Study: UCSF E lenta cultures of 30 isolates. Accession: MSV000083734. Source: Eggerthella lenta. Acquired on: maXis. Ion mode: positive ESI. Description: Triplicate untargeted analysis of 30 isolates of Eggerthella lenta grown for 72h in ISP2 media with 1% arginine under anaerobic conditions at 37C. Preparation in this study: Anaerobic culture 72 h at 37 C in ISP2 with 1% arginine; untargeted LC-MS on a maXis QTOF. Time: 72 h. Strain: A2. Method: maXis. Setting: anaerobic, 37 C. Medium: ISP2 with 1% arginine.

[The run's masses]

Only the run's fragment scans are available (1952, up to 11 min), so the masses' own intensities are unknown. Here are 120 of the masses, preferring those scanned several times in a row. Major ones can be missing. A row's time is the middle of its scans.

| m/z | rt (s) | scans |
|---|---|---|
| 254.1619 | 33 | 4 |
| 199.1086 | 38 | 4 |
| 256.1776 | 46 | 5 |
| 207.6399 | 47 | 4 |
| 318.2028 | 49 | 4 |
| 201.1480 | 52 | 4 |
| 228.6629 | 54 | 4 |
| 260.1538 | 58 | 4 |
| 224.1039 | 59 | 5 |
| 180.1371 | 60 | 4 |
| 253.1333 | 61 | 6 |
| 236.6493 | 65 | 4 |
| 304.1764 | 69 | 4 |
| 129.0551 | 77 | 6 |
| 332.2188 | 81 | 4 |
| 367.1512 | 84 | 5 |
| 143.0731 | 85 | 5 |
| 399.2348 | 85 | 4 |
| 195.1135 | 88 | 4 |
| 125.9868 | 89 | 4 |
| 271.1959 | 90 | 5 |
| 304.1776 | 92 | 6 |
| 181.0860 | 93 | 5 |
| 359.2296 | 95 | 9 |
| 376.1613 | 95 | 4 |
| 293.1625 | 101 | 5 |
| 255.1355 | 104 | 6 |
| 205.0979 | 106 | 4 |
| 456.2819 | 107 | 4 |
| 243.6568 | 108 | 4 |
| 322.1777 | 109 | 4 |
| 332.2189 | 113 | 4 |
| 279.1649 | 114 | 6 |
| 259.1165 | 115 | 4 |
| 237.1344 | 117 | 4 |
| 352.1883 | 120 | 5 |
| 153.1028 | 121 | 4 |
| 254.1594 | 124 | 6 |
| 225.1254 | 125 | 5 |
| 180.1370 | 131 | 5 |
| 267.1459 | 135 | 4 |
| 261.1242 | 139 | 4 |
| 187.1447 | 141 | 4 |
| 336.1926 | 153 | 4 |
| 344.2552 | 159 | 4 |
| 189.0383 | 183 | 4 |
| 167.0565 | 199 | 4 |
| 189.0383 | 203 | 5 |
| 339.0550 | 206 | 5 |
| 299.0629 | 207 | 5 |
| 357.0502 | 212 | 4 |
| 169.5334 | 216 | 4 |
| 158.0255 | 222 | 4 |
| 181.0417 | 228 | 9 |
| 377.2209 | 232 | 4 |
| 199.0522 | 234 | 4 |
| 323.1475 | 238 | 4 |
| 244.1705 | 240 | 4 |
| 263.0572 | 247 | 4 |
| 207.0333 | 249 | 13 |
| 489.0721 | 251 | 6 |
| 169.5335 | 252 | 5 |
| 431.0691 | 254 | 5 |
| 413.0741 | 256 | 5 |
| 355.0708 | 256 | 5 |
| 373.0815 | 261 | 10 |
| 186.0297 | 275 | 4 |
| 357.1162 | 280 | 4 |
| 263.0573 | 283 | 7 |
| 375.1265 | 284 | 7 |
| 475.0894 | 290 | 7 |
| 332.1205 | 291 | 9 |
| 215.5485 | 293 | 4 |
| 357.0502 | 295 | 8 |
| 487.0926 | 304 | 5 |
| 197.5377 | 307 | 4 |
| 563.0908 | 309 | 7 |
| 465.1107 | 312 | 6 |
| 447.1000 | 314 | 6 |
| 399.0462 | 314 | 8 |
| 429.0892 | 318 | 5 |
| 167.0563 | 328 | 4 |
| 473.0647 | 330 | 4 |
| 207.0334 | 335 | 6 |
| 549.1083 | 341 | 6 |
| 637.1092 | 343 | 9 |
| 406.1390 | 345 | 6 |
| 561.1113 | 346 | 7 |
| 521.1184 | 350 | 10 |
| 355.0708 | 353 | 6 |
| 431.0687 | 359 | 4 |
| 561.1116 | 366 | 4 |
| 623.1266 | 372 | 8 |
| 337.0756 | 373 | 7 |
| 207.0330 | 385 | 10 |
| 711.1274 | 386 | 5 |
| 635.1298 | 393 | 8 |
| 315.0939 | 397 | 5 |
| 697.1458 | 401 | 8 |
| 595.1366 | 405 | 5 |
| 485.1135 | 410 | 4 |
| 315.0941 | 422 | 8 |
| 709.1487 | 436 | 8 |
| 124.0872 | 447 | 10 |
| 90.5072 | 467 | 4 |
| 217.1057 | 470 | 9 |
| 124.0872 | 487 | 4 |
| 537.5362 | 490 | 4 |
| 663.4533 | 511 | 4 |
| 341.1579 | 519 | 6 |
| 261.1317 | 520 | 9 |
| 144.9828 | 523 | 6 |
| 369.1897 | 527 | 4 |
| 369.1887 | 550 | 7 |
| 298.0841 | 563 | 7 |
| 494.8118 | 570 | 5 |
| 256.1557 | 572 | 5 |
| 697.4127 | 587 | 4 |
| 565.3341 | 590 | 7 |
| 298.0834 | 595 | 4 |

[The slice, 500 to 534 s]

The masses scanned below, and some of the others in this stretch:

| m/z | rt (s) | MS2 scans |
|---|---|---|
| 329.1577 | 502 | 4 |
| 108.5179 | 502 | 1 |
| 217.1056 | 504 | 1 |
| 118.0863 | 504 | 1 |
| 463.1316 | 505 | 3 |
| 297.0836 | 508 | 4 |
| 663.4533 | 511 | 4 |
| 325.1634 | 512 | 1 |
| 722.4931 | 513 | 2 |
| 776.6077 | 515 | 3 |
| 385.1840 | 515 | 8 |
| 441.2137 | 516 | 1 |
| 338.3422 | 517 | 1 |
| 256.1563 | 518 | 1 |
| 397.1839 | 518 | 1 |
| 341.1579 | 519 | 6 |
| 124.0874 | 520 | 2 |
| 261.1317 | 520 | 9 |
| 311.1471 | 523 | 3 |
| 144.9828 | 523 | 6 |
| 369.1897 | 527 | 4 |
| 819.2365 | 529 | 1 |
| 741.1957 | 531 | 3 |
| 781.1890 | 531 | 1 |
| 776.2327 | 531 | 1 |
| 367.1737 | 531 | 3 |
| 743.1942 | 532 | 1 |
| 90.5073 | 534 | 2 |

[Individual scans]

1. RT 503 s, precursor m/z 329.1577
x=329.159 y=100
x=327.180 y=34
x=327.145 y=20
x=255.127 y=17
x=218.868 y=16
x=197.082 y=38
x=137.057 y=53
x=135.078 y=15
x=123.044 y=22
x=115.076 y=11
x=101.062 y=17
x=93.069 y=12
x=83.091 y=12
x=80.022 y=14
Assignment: Tentative composition C14H26NaO7+. This ion alone may not settle the call.

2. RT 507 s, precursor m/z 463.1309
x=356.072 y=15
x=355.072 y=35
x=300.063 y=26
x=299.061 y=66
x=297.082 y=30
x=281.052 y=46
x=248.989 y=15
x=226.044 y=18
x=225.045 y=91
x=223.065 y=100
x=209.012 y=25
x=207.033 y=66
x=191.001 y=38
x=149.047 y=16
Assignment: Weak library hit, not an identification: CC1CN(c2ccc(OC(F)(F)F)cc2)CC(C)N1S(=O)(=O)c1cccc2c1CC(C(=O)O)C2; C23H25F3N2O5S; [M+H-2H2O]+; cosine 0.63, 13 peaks.

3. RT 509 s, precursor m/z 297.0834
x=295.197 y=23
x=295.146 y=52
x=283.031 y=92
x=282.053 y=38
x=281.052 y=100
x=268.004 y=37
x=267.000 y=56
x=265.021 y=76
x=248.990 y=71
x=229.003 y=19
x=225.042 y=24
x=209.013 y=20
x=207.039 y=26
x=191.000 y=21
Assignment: Reads as siloxane background ion. Confidence 0.54.

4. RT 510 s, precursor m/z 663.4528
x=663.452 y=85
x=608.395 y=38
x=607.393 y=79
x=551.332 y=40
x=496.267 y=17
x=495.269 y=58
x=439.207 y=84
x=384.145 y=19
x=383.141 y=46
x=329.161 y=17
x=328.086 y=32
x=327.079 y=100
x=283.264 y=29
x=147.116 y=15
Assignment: Likely Tris(2,4-di-tert-butylphenyl)phosphate, CC(C)(C)c1ccc(OP(=O)(Oc2ccc(C(C)(C)C)cc2C(C)(C)C)Oc2ccc(C(C)(C)C)cc2C(C)(C)C)c(C(C)(C)C)c1 (C42H63O4P, [M+H]+). Confidence 0.78. Likely class: Organic phosphoric acids and derivatives.
Possible structures for C42H63O4P [M+H]+ (probability): Tris(2,4-di-tert-butylphenyl)phosphate, CC(C)(C)c1ccc(OP(=O)(Oc2ccc(C(C)(C)C)cc2C(C)(C)C)Oc2ccc(C(C)(C)C)cc2C(C)(C)C)c(C(C)(C)C)c1 78%; not listed 22%

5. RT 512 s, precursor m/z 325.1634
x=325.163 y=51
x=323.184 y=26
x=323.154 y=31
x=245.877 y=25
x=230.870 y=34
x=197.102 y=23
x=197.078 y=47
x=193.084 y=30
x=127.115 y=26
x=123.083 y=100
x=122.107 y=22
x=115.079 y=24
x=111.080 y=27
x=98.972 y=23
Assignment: Tentative composition C15H26NaO6+. The call may need more than this one scan. Some main peaks are unassigned, so the spectrum may be mixed.

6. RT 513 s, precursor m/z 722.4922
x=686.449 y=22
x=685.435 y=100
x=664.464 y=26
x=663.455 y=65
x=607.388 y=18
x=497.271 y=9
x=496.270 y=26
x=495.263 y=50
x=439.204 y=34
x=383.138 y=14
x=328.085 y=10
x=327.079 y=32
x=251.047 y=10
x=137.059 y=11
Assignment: Tentative composition C44H69NO5P+.

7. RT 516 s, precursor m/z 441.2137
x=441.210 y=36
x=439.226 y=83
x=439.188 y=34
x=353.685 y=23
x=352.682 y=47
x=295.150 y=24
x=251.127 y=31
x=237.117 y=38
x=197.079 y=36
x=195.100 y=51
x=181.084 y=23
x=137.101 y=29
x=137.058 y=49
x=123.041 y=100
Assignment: No confident match or formula.

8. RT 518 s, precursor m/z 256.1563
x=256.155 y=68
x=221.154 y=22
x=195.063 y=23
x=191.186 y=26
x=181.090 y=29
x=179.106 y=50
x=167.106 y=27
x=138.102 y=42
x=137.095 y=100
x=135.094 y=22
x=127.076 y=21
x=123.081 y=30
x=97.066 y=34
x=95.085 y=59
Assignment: Tentative composition C13H22NO4+. A better scan would help confirm this.

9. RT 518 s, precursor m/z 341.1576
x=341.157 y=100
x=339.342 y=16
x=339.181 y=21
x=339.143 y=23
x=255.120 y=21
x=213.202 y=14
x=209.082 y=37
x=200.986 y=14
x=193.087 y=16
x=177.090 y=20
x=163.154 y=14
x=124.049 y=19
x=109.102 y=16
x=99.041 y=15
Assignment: No annotation.

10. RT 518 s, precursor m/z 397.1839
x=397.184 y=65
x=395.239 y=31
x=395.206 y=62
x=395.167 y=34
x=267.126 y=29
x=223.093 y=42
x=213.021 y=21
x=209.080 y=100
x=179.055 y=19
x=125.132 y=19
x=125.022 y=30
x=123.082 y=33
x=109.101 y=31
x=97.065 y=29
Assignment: Small ions: 109.101 C8H13+.

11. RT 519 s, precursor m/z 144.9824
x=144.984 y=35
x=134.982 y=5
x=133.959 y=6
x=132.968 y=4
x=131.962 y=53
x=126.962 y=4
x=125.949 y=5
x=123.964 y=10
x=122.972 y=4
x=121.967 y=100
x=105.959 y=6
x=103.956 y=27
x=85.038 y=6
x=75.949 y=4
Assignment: Reads as inorganic or metal-containing ion. Confidence 0.80.

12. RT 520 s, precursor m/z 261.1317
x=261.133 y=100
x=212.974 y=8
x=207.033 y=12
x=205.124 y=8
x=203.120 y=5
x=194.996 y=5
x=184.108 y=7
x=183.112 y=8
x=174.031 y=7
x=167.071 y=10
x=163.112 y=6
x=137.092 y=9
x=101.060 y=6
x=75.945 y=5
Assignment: Small ions: 163.112 C11H15O+.

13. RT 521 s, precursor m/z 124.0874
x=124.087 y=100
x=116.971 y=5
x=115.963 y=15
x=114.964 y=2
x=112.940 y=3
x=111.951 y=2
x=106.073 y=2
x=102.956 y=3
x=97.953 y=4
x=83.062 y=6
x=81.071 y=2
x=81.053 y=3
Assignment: Composition C6H10N3+; not identified further. A better scan would help confirm this.

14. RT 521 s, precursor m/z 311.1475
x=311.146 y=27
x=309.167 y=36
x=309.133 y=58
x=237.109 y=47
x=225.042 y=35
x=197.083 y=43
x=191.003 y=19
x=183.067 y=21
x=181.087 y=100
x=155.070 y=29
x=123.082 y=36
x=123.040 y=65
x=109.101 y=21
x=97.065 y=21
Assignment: Tentative composition C14H24NaO6+. A better scan would help confirm this.

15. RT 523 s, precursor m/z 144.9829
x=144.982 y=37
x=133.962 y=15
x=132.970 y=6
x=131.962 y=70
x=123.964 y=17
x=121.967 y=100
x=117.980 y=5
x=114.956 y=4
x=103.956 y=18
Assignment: Reads as inorganic or metal-containing ion. Confidence 0.80.

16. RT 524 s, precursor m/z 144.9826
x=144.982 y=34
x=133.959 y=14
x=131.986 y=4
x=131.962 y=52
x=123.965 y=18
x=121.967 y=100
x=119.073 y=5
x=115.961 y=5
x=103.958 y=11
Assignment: Reads as inorganic or metal-containing ion. Confidence 0.80.

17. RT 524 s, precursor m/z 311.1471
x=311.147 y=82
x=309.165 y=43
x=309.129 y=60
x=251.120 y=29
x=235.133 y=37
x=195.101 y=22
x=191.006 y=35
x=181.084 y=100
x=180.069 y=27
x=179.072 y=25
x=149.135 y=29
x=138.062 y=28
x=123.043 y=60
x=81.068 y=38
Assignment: Tentative composition C14H24NaO6+. A better scan would help confirm this.

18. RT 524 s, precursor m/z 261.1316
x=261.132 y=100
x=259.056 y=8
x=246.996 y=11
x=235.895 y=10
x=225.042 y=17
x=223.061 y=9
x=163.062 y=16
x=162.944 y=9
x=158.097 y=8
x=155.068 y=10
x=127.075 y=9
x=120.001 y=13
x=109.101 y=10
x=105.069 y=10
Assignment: Small ions: 109.101 C8H13+.

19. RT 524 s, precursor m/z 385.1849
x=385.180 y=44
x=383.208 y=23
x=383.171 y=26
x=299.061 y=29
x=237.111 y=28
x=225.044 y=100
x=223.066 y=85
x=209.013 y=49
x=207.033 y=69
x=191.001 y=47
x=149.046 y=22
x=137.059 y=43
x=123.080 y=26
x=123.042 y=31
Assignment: Reads as siloxane background ion. Confidence 0.95.

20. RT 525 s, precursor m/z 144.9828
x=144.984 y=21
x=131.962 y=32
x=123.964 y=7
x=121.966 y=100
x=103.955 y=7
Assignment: Reads as inorganic or metal-containing ion. Confidence 0.80.

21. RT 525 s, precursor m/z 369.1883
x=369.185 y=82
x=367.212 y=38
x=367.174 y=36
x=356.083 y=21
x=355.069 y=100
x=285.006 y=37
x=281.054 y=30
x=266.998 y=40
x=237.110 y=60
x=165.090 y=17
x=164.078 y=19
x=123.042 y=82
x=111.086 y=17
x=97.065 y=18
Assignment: Small ions: 97.065 C6H9O+.

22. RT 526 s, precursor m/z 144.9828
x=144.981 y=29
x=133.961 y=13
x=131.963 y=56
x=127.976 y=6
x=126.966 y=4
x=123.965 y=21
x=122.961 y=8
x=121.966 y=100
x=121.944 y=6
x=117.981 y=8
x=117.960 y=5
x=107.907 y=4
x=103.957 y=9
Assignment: Reads as inorganic or metal-containing ion. Confidence 0.80.

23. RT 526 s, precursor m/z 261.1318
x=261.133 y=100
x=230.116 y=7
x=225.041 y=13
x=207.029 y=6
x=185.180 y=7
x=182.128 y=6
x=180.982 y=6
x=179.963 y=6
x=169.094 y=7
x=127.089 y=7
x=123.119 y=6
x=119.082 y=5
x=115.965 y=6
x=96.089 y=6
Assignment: Not annotated.

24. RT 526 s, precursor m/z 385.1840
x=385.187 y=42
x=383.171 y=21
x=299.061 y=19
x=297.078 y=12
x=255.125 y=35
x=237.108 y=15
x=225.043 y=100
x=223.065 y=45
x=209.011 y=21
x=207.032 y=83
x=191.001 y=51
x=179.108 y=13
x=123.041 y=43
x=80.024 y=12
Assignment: Reads as siloxane background ion. Confidence 0.95.

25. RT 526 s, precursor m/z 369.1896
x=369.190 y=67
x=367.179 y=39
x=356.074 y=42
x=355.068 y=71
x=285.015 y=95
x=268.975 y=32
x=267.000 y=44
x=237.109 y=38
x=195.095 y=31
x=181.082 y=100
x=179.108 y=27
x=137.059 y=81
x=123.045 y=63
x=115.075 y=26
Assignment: Small ions: 123.045 C7H7O2+.

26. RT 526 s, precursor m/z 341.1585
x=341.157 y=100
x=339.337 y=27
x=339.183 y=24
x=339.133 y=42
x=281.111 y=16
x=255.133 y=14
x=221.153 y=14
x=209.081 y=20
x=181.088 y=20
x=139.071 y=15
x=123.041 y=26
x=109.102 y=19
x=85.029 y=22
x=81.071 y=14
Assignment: Tentative composition C15H26NaO7+. The call may need more than this one scan.

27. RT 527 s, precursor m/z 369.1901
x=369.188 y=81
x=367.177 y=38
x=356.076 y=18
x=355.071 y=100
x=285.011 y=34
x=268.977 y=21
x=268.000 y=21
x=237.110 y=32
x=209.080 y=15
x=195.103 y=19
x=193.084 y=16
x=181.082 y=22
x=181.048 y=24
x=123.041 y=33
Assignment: No annotation.

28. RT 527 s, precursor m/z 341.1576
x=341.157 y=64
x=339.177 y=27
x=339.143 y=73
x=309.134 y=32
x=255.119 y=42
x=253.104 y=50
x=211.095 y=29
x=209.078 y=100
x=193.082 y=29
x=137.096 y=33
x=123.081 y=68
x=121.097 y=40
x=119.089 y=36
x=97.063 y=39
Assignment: Small ions: 123.081 C8H11O+.

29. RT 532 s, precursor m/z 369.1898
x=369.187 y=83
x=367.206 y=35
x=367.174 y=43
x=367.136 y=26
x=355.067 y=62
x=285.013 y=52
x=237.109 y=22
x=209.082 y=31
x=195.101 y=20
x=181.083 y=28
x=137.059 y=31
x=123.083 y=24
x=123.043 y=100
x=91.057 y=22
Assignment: Unknown.

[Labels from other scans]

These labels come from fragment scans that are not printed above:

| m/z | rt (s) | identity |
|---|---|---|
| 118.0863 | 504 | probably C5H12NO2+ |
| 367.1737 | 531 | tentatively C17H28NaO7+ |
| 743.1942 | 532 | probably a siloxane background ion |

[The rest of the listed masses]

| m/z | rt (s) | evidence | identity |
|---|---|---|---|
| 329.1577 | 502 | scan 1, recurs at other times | tentatively C14H26NaO7+ (perhaps background, or a peak's tail) |
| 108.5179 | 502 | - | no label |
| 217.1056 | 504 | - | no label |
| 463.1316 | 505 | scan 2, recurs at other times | no label (perhaps background, or a peak's tail) |
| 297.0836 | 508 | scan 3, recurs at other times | probably a siloxane background ion (perhaps background, or a peak's tail) |
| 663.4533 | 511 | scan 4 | likely Tris(2,4-di-tert-butylphenyl)phosphate, C42H63O4P [M+H]+, usually a lab contaminant |
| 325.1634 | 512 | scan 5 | tentatively C15H26NaO6+ (the spectrum may be mixed) |
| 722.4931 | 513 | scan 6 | tentatively C44H69NO5P+ |
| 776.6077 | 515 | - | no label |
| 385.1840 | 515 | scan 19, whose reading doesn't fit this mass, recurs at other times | no label (perhaps background, or a peak's tail) |
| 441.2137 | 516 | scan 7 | no label |
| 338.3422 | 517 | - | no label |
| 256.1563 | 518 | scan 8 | tentatively C13H22NO4+ |
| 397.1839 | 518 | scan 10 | no label |
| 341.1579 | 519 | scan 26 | tentatively C15H26NaO7+ |
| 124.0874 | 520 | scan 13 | probably C6H10N3+ |
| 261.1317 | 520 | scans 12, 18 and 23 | no label |
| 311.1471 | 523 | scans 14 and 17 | tentatively C14H24NaO6+ |
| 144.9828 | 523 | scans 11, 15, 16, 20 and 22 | probably an inorganic or metal-containing ion |
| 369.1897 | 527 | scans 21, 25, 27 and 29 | no label |
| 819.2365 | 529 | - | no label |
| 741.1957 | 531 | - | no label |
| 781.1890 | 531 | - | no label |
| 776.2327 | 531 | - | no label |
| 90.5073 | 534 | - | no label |